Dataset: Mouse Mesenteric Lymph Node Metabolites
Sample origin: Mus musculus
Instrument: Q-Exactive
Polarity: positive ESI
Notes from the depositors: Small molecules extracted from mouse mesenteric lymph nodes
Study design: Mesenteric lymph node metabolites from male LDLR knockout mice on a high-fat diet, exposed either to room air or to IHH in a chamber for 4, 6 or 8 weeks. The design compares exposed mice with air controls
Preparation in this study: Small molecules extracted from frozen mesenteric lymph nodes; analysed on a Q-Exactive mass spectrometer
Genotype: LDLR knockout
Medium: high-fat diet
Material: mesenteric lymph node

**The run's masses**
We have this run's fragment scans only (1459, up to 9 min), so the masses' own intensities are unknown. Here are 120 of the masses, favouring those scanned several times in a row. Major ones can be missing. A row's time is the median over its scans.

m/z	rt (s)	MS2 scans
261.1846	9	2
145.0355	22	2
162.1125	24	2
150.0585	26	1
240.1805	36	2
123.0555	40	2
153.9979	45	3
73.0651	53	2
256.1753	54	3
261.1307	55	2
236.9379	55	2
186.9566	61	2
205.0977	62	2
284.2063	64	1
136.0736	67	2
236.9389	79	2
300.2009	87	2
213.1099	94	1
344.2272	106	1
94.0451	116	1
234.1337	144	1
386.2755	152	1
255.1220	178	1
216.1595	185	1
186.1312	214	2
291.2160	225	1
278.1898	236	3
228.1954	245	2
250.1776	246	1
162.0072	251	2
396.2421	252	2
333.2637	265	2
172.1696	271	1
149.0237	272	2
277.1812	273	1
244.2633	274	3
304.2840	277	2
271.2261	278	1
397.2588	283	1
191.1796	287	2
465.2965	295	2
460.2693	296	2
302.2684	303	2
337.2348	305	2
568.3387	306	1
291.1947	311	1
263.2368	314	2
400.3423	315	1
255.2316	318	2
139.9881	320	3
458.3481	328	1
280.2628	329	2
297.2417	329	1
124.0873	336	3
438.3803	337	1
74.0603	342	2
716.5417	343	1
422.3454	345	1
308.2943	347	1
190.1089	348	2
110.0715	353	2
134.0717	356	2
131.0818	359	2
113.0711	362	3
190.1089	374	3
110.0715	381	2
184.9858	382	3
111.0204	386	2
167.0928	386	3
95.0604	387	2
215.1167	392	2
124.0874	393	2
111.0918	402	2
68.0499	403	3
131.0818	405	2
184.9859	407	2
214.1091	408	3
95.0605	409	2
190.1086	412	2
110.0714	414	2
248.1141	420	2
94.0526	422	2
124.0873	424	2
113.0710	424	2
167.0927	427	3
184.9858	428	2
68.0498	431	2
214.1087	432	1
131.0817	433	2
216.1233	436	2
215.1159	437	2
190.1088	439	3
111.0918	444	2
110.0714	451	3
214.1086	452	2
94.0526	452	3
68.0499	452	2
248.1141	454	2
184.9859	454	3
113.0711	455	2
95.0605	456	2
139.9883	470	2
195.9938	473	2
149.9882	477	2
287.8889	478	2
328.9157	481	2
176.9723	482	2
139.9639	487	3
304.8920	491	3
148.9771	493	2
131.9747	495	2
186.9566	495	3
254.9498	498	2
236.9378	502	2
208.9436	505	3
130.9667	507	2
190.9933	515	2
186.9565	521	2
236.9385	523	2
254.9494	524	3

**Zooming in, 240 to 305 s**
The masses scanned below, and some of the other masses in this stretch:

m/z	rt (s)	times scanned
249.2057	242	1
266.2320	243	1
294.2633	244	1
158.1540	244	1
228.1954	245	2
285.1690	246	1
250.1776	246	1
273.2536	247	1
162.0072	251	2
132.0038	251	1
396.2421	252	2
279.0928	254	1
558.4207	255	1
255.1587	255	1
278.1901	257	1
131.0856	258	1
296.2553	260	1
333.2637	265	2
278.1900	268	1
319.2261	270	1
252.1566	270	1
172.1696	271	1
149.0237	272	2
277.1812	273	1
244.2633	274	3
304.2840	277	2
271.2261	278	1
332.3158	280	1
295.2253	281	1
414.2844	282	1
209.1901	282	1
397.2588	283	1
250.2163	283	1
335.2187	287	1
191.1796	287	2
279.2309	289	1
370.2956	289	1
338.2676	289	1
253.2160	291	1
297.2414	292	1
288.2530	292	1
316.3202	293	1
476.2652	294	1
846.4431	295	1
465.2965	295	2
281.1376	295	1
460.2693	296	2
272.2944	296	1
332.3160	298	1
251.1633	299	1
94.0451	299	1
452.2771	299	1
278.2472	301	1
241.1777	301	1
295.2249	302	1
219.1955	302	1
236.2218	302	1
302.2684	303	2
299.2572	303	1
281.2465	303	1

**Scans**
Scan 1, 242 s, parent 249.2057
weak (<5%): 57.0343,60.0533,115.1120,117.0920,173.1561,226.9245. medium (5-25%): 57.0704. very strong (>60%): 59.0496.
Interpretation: C13H29O4+; most likely C13H28O4 as [M+H]+. No structure assigned. Confidence 0.99. Class: Organooxygen compounds.
Candidates for C13H28O4 [M+H]+, with the chance of each: Tri(propylene glycol) butyl ether, CCCCOCC(C)OCC(C)OCC(C)O (11%); 2-[2-(2-butoxypropoxy)propoxy]propan-1-ol, CCCCOC(C)COC(C)COC(C)CO (4%); 3-[3-(3-butoxypropoxy)propoxy]propan-1-ol, CCCCOCCCOCCCOCCCO (3%); something else (82%)
Peak formulas, by exact mass: 115.1120: C7H15O+; 59.0496: C3H7O+; 57.0704: C4H9+

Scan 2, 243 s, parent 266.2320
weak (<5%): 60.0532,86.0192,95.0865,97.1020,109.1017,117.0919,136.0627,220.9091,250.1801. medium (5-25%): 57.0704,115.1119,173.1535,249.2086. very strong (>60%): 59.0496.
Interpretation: Elutes with scan 1, and the two masses fit one molecule, C13H28O4, as [M+H]+ there and [M+NH4]+ here. [M+NH4]+ of C13H28O4; a weak lead is Tri(propylene glycol) butyl ether, CCCCOCC(C)OCC(C)OCC(C)O or something close to it. Confidence 0.56. Class: Organooxygen compounds.
Candidates for C13H28O4 [M+NH4]+, with the chance of each: Tri(propylene glycol) butyl ether, CCCCOCC(C)OCC(C)OCC(C)O (37%); 3-[3-(3-butoxypropoxy)propoxy]propan-1-ol, CCCCOCCCOCCCOCCCO (14%); something else (49%)
Peak formulas, by exact mass: 173.1535: C10H21O2+; 115.1119: C7H15O+; 59.0496: C3H7O+; 57.0704: C4H9+

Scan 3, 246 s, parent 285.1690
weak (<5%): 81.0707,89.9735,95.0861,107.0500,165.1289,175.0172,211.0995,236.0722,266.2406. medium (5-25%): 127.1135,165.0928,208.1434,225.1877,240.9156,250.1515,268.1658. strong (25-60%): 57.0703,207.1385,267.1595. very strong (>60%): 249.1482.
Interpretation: C15H25O5+; most likely C15H24O5 as [M+H]+. No structure assigned. Confidence 0.90.
Candidates for C15H24O5 [M+H]+, with the chance of each: Dihydroartemisinin, CC1CCC2C(C)C(O)OC3OC4(C)CCC1C32OO4 (14%); CC(C)(C)C1(O)CC2OCCC23COC2OCC(O)C231 (3%); something else (83%)
Peak formulas, by exact mass: 267.1595: C15H23O4+; 249.1482: C15H21O3+; 207.1385: C13H19O2+; 95.0861: C7H11+; 81.0707: C6H9+; 57.0703: C4H9+

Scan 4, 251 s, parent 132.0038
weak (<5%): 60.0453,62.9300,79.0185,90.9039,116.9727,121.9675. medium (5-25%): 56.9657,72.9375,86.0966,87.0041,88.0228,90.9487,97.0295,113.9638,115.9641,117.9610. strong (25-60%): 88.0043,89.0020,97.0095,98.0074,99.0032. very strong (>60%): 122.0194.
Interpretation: No formula scored well. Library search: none.

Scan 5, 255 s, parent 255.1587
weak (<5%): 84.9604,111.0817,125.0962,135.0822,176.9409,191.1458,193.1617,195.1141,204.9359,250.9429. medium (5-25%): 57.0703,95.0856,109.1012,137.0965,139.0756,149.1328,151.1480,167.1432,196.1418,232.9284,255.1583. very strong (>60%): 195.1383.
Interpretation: The ion is C14H23O4+. Confidence 0.99.
Peak formulas, by exact mass: 255.1583: C14H23O4+ (precursor); 195.1383: C12H19O2+; 167.1432: C11H19O+; 151.1480: C11H19+; 149.1328: C11H17+; 139.0756: C8H11O2+; 137.0965: C9H13O+; 125.0962: C8H13O+; 109.1012: C8H13+; 95.0856: C7H11+; 57.0703: C4H9+

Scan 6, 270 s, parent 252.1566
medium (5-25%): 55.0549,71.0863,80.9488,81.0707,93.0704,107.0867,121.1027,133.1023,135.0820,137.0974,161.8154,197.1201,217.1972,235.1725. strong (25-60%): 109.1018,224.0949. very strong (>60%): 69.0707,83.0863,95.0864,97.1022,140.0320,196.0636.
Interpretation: By mass alone: 109.1018 C8H13+, 97.1022 C7H13+, 95.0864 C7H11+, 83.0863 C6H11+, 81.0707 C6H9+, 71.0863 C5H11+, 69.0707 C5H9+, 55.0549 C4H7+. No formula scored well. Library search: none.

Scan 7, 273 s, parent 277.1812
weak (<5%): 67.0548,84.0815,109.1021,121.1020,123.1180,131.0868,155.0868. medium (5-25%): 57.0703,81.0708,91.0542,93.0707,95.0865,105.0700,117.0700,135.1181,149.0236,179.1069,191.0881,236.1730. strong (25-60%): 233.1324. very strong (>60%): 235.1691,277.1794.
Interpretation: C17H25O3+; most likely C17H24O3 as [M+H]+. No structure assigned. Confidence 0.85.
Candidates for C17H24O3 [M+H]+, with the chance of each: (2,6-ditert-butyl-4-formylphenyl) acetate, CC(=O)Oc1c(C(C)(C)C)cc(C=O)cc1C(C)(C)C (17%); (2,4-ditert-butyl-6-formylphenyl) acetate, CC(=O)Oc1c(C=O)cc(C(C)(C)C)cc1C(C)(C)C (3%); something else (80%)
Peak formulas, by exact mass: 277.1794: C17H25O3+ (precursor); 235.1691: C15H23O2+; 179.1069: C11H15O2+; 149.0236: C8H5O3+; 135.1181: C10H15+; 117.0700: C9H9+; 105.0700: C8H9+; 95.0865: C7H11+; 93.0707: C7H9+; 91.0542: C7H7+; 81.0708: C6H9+; 57.0703: C4H9+

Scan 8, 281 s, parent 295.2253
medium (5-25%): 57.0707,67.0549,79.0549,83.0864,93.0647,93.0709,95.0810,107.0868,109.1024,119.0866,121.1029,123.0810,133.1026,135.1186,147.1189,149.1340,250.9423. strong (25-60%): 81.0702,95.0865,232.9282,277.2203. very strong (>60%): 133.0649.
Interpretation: C18H31O3+; most likely C18H30O3 as [M+H]+. No structure assigned. Confidence 0.85.
Peak formulas, by exact mass: 133.0649: C9H9O+; 123.0810: C8H11O+; 119.0866: C9H11+; 109.1024: C8H13+; 107.0868: C8H11+; 95.0865: C7H11+; 93.0709: C7H9+; 83.0864: C6H11+; 81.0702: C6H9+; 79.0549: C6H7+; 67.0549: C5H7+; 57.0707: C4H9+

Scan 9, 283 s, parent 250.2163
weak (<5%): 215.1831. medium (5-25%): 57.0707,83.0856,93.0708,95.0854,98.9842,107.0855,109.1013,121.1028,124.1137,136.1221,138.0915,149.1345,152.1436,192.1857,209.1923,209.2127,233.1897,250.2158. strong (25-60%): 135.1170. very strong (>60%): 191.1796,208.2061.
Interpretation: The ion is C16H28NO+. Confidence 0.99.
Peak formulas, by exact mass: 250.2158: C16H28NO+ (precursor); 233.1897: C16H25O+; 208.2061: C14H26N+; 191.1796: C14H23+; 152.1436: C10H18N+; 138.0915: C8H12NO+; 135.1170: C10H15+; 109.1013: C8H13+; 107.0855: C8H11+; 95.0854: C7H11+; 93.0708: C7H9+; 83.0856: C6H11+; 57.0707: C4H9+

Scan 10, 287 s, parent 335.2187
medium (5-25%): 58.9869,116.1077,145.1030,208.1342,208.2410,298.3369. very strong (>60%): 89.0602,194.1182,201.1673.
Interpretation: By mass alone: 116.1077 C6H14NO+, 89.0602 C4H9O2+. Possible markers: 89.0602 (polyethylene glycol unit). No formula scored well. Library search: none.

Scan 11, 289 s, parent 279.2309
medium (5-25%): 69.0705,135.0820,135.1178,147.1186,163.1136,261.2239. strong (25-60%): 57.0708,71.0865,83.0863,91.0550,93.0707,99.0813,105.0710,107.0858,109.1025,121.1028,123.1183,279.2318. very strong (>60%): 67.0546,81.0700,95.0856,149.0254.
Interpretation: The ion is C18H31O2+. Confidence 1.00. Class: Fatty Acyls. May be an in-source fragment.
Peak formulas, by exact mass: 279.2318: C18H31O2+ (precursor); 135.1178: C10H15+; 107.0858: C8H11+; 105.0710: C8H9+; 99.0813: C6H11O+; 95.0856: C7H11+; 93.0707: C7H9+; 91.0550: C7H7+; 83.0863: C6H11+; 81.0700: C6H9+; 71.0865: C5H11+; 69.0705: C5H9+; 67.0546: C5H7+; 57.0708: C4H9+

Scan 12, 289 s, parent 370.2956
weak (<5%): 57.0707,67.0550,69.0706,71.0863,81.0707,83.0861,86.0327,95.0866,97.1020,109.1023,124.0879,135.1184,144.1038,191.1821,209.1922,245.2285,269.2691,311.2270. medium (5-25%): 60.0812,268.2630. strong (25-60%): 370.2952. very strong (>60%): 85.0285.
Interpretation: Level 3: related to CAR 12:0, with +C2H2 (+26.0157 Da). That gives C21H39NO4 ([M+H]+). Suggests C2H2 more (two carbons and a double bond). The scaffold is a hypothesis.
Peak formulas, by exact mass: 370.2952: C21H40NO4+ (precursor); 109.1023: C8H13+; 97.1020: C7H13+; 95.0866: C7H11+; 85.0285: C4H5O2+; 83.0861: C6H11+; 81.0707: C6H9+; 71.0863: C5H11+; 69.0706: C5H9+; 60.0812: C3H10N+; 57.0707: C4H9+

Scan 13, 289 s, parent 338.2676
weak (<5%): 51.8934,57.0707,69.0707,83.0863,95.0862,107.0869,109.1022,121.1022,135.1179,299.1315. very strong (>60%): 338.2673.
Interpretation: The ion is C18H37NNaO3+. This ion alone may not settle the call. Confidence 0.94.
Peak formulas, by exact mass: 338.2673: C18H37NNaO3+ (precursor); 135.1179: C10H15+; 121.1022: C9H13+; 109.1022: C8H13+; 95.0862: C7H11+; 83.0863: C6H11+; 69.0707: C5H9+; 57.0707: C4H9+

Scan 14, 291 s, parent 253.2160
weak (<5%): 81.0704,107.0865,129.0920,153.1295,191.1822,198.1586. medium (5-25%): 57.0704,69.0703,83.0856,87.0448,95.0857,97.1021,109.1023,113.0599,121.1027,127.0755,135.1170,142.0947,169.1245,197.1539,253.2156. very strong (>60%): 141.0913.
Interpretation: The ion is C16H29O2+. Confidence 0.99.
Peak formulas, by exact mass: 253.2156: C16H29O2+ (precursor); 197.1539: C12H21O2+; 141.0913: C8H13O2+; 135.1170: C10H15+; 127.0755: C7H11O2+; 113.0599: C6H9O2+; 109.1023: C8H13+; 107.0865: C8H11+; 97.1021: C7H13+; 95.0857: C7H11+; 87.0448: C4H7O2+; 83.0856: C6H11+; 81.0704: C6H9+; 69.0703: C5H9+; 57.0704: C4H9+

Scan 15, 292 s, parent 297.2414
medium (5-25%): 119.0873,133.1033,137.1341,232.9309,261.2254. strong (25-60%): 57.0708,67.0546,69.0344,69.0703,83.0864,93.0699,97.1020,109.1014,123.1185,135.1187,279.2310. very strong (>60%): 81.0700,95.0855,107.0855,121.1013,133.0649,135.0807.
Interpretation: The ion is C18H33O3+. Confidence 1.00.
Peak formulas, by exact mass: 279.2310: C18H31O2+; 135.0807: C9H11O+; 133.0649: C9H9O+; 121.1013: C9H13+; 109.1014: C8H13+; 107.0855: C8H11+; 97.1020: C7H13+; 95.0855: C7H11+; 93.0699: C7H9+; 83.0864: C6H11+; 81.0700: C6H9+; 69.0703: C5H9+; 69.0344: C4H5O+; 67.0546: C5H7+; 57.0708: C4H9+

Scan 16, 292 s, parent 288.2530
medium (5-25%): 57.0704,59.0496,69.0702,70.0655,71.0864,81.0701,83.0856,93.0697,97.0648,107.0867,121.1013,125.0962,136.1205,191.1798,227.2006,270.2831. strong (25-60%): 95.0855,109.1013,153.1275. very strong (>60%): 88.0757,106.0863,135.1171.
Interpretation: The ion is C16H34NO3+. Confidence 1.00.
Candidates for C16H33NO3 [M+H]+, with the chance of each: Lauryl diethanolamide, CCCCCCCCCCCC(=O)N(CCO)CCO (12%); N-(1,3-dihydroxy-2-methylpropan-2-yl)dodecanamide, CCCCCCCCCCCC(=O)NC(C)(CO)CO (3%); something else (85%)
Peak formulas, by exact mass: 227.2006: C14H27O2+; 191.1798: C14H23+; 153.1275: C10H17O+; 135.1171: C10H15+; 125.0962: C8H13O+; 121.1013: C9H13+; 109.1013: C8H13+; 107.0867: C8H11+; 106.0863: C4H12NO2+; 97.0648: C6H9O+; 95.0855: C7H11+; 93.0697: C7H9+; 88.0757: C4H10NO+; 83.0856: C6H11+; 81.0701: C6H9+; 71.0864: C5H11+; 70.0655: C4H8N+; 69.0702: C5H9+; 59.0496: C3H7O+; 57.0704: C4H9+

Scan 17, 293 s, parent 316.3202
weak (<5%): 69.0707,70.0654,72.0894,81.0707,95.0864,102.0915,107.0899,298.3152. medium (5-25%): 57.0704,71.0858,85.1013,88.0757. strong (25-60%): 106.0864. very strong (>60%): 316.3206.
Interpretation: The ion is C19H42NO2+. Confidence 1.00.
Peak formulas, by exact mass: 316.3206: C19H42NO2+ (precursor); 85.1013: C6H13+; 71.0858: C5H11+; 57.0704: C4H9+

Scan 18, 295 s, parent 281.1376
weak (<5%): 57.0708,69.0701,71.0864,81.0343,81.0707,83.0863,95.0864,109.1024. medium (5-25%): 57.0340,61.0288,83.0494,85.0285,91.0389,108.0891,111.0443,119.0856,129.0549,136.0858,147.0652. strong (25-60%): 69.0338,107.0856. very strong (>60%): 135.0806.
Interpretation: The ion is C15H21O5+. Confidence 1.00.
Candidates for C15H22O6 [M+H-H2O]+, with the chance of each: Cc1ccc(C2OC(CO)C(O)C(C(O)CO)O2)cc1C (27%); Cc1ccc(C2OCC(O)C(C(O)C(O)CO)O2)cc1C (9%); Cc1ccc(C2OCC(O)C(C(O)C(O)CO)O2)c(C)c1 (7%); something else (57%)
Peak formulas, by exact mass: 147.0652: C6H11O4+; 135.0806: C9H11O+; 129.0549: C6H9O3+; 119.0856: C9H11+; 111.0443: C6H7O2+; 107.0856: C8H11+; 91.0389: C3H7O3+; 85.0285: C4H5O2+; 83.0494: C5H7O+; 81.0707: C6H9+; 69.0701: C5H9+; 69.0338: C4H5O+; 61.0288: C2H5O2+; 57.0340: C3H5O+

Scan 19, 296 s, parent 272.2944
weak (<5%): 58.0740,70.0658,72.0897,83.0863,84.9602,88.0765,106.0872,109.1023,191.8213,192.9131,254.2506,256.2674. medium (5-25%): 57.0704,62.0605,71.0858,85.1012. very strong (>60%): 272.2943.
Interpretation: C17H38NO+; most likely C17H37NO as [M+H]+. No structure assigned. Confidence 0.98.
Candidates for C17H37NO [M+H]+, with the chance of each: CCCCCCCCCCCCCC(C)NCCO (in silico) (12%); 2-pentadecoxyethanamine, CCCCCCCCCCCCCCCOCCN (10%); something else (78%)
Peak formulas, by exact mass: 272.2943: C17H38NO+ (precursor); 88.0765: C4H10NO+; 85.1012: C6H13+; 71.0858: C5H11+; 62.0605: C2H8NO+; 57.0704: C4H9+

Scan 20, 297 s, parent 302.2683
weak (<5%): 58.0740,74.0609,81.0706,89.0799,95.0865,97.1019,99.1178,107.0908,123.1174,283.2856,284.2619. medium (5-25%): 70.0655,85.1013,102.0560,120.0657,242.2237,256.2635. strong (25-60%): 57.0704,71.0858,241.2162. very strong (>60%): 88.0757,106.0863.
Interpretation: Level 3: related to the [M+H]+ ion of Lauryl diethanolamide, CCCCCCCCCCCC(=O)N(CCO)CCO, with +CH2 (+14.0157 Da). Likely C17H35NO3, observed as [M+H]+. Reads as one more CH2 (methylated form or homolog). The formula is firmer than the structure.
Peak formulas, by exact mass: 241.2162: C15H29O2+; 123.1174: C9H15+; 106.0863: C4H12NO2+; 99.1178: C7H15+; 97.1019: C7H13+; 95.0865: C7H11+; 88.0757: C4H10NO+; 85.1013: C6H13+; 81.0706: C6H9+; 74.0609: C3H8NO+; 71.0858: C5H11+; 70.0655: C4H8N+; 57.0704: C4H9+

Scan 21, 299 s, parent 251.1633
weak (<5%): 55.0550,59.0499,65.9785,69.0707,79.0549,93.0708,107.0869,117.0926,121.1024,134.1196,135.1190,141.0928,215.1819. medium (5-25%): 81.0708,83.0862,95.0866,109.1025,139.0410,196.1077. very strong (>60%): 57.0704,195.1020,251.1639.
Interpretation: Tentatively 3,5-Di-Tert-Butyl-4-Hydroxybenzoic Acid, CC(C)(C)c1cc(C(=O)O)cc(C(C)(C)C)c1O (C15H22O3, [M+H]+). Confidence 0.68. Class: Benzene and substituted derivatives.
Candidates for C15H22O3 [M+H]+, with the chance of each: 3,5-Di-Tert-Butyl-4-Hydroxybenzoic Acid, CC(C)(C)c1cc(C(=O)O)cc(C(C)(C)C)c1O (68%); something else (32%)
Peak formulas, by exact mass: 251.1639: C15H23O3+ (precursor); 195.1020: C11H15O3+; 121.1024: C9H13+; 95.0866: C7H11+; 83.0862: C6H11+; 81.0708: C6H9+; 69.0707: C5H9+; 59.0499: C3H7O+; 57.0704: C4H9+; 55.0550: C4H7+

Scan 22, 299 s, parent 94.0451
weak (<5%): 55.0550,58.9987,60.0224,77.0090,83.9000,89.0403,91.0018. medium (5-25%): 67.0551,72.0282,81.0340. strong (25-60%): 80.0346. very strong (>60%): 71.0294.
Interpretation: No formula scored well. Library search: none.

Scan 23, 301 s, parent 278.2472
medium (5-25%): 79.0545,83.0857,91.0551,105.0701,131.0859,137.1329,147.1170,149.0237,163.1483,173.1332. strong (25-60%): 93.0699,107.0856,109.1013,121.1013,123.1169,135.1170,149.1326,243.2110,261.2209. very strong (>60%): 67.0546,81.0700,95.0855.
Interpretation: The ion is C18H32NO+. Confidence 0.98.
Peak formulas, by exact mass: 261.2209: C18H29O+; 243.2110: C18H27+; 163.1483: C12H19+; 149.1326: C11H17+; 147.1170: C11H15+; 137.1329: C10H17+; 135.1170: C10H15+; 131.0859: C10H11+; 123.1169: C9H15+; 121.1013: C9H13+; 109.1013: C8H13+; 107.0856: C8H11+; 105.0701: C8H9+; 95.0855: C7H11+; 93.0699: C7H9+; 91.0551: C7H7+; 83.0857: C6H11+; 81.0700: C6H9+; 79.0545: C6H7+; 67.0546: C5H7+

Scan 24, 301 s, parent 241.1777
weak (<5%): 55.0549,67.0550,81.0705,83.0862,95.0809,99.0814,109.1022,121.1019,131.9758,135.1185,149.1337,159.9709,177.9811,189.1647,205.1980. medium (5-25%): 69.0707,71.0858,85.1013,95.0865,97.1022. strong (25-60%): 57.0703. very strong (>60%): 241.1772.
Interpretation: C12H26NaO3+; most likely C12H26O3 as [M+Na]+. No structure assigned. Confidence 0.92. Class: Organooxygen compounds. This ion alone may not settle the call.
Peak formulas, by exact mass: 241.1772: C12H26NaO3+ (precursor); 149.1337: C11H17+; 121.1019: C9H13+; 109.1022: C8H13+; 99.0814: C6H11O+; 97.1022: C7H13+; 95.0865: C7H11+; 85.1013: C6H13+; 83.0862: C6H11+; 81.0705: C6H9+; 71.0858: C5H11+; 69.0707: C5H9+; 67.0550: C5H7+; 57.0703: C4H9+; 55.0549: C4H7+

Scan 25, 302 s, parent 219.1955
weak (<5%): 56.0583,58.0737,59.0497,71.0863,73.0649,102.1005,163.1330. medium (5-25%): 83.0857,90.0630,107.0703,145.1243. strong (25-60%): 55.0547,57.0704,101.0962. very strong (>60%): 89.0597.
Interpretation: Comes out with scan 24, and together they fit one molecule, C12H26O3, as [M+Na]+ there and [M+H]+ here. The ion is then C12H27O3+.
Peak formulas, by exact mass: 163.1330: C8H19O3+; 107.0703: C4H11O3+; 101.0962: C6H13O+; 83.0857: C6H11+; 57.0704: C4H9+; 55.0547: C4H7+

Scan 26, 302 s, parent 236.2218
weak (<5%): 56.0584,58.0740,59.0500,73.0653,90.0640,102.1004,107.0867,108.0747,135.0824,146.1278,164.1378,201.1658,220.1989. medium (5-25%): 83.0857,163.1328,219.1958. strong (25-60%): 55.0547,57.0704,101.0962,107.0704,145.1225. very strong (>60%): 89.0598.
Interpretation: Elutes with scan 24, and the two masses fit one molecule, C12H26O3, as [M+Na]+ there and [M+NH4]+ here. Likely 1-[2-(2-butoxyethoxy)ethoxy]butane, CCCCOCCOCCOCCCC (C12H26O3, [M+NH4]+). Confidence 0.76.
Candidates for C12H26O3 [M+NH4]+, with the chance of each: 1-[2-(2-butoxyethoxy)ethoxy]butane, CCCCOCCOCCOCCCC (76%); something else (24%)
Peak formulas, by exact mass: 219.1958: C12H27O3+; 163.1328: C8H19O3+ (*OCCOCCOCCCC); 107.0704: C4H11O3+; 101.0962: C6H13O+ (*CCOCCCC); 83.0857: C6H11+; 73.0653: C4H9O+ (*OCCCC); 57.0704: C4H9+ (*CCCC); 55.0547: C4H7+

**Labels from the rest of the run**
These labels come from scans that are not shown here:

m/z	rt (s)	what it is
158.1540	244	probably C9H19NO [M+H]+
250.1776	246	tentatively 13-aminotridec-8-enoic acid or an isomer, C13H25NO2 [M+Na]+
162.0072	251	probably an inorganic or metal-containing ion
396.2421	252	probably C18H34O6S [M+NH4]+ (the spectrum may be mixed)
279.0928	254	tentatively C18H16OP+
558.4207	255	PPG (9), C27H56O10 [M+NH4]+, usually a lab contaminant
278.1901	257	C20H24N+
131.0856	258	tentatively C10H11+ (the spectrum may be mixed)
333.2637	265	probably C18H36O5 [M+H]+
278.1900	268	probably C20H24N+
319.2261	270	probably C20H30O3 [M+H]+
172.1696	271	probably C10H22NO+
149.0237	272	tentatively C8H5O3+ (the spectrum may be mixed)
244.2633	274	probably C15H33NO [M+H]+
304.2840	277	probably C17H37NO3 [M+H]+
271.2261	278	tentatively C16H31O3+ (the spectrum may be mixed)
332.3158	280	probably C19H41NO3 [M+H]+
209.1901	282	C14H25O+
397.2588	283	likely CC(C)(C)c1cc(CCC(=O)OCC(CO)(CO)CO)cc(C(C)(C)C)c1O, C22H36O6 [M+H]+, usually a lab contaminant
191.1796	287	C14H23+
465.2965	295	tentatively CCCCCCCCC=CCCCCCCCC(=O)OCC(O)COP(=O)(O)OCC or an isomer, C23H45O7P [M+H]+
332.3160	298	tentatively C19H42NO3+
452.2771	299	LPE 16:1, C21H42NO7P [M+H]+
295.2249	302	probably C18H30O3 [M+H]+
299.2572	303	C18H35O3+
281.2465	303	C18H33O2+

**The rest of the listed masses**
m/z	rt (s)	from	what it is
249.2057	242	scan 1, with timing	probably [M+H]+ of the molecule that gives 266.2320 (tentatively Tri(propylene glycol) butyl ether or an isomer), usually a lab contaminant
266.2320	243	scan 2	tentatively Tri(propylene glycol) butyl ether or an isomer, C13H28O4 [M+NH4]+, usually a lab contaminant
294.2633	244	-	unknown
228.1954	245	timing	probably [M+H]+ of the molecule that gives 250.1776 (tentatively 13-aminotridec-8-enoic acid or an isomer)
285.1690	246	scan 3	probably C15H24O5 [M+H]+
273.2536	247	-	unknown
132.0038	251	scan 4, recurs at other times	unknown (perhaps background, or a peak's tail)
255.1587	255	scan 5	C14H23O4+
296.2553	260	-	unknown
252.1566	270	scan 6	unknown
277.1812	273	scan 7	probably C17H24O3 [M+H]+
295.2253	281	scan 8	probably C18H30O3 [M+H]+
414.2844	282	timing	probably [M+NH4]+ of the molecule that gives 397.2588 (C22H36O6), usually a lab contaminant
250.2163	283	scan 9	C16H28NO+
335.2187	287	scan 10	unknown
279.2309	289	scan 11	C18H31O2+
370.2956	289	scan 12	probably C21H39NO4 [M+H]+
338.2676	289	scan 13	probably C18H37NNaO3+
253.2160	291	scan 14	C16H29O2+
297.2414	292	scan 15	C18H33O3+
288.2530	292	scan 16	C16H34NO3+
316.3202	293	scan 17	C19H42NO2+
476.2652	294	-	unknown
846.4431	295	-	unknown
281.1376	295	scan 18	C15H21O5+
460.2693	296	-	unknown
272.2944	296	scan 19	probably C17H37NO [M+H]+
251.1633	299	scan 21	tentatively 3,5-Di-Tert-Butyl-4-Hydroxybenzoic Acid, C15H22O3 [M+H]+, usually a lab contaminant
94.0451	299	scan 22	unknown
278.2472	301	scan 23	C18H32NO+
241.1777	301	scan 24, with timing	probably [M+Na]+ of the molecule that gives 236.2218 (likely 1-[2-(2-butoxyethoxy)ethoxy]butane), usually a lab contaminant
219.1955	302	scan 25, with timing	probably [M+H]+ of the molecule that gives 236.2218 (likely 1-[2-(2-butoxyethoxy)ethoxy]butane), usually a lab contaminant
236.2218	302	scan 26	likely 1-[2-(2-butoxyethoxy)ethoxy]butane, C12H26O3 [M+NH4]+, usually a lab contaminant
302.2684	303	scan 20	probably C17H35NO3 [M+H]+

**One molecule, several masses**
- At 243 s, 2 masses probably come from one molecule, tentatively Tri(propylene glycol) butyl ether or an isomer (C13H28O4), usually a lab contaminant: 266.2320 [M+NH4]+ and 249.2057 [M+H]+.
- At 246 s, 2 masses probably come from one molecule, tentatively 13-aminotridec-8-enoic acid or an isomer (C13H25NO2): 250.1776 [M+Na]+ and 228.1954 [M+H]+.
- At 283 s, 2 masses probably come from one molecule, likely CC(C)(C)c1cc(CCC(=O)OCC(CO)(CO)CO)cc(C(C)(C)C)c1O (C22H36O6), usually a lab contaminant: 397.2588 [M+H]+ and 414.2844 [M+NH4]+.
- At 302 s, 3 masses probably come from one molecule, likely 1-[2-(2-butoxyethoxy)ethoxy]butane (C12H26O3), usually a lab contaminant: 236.2218 [M+NH4]+, 219.1955 [M+H]+ and 241.1777 [M+Na]+.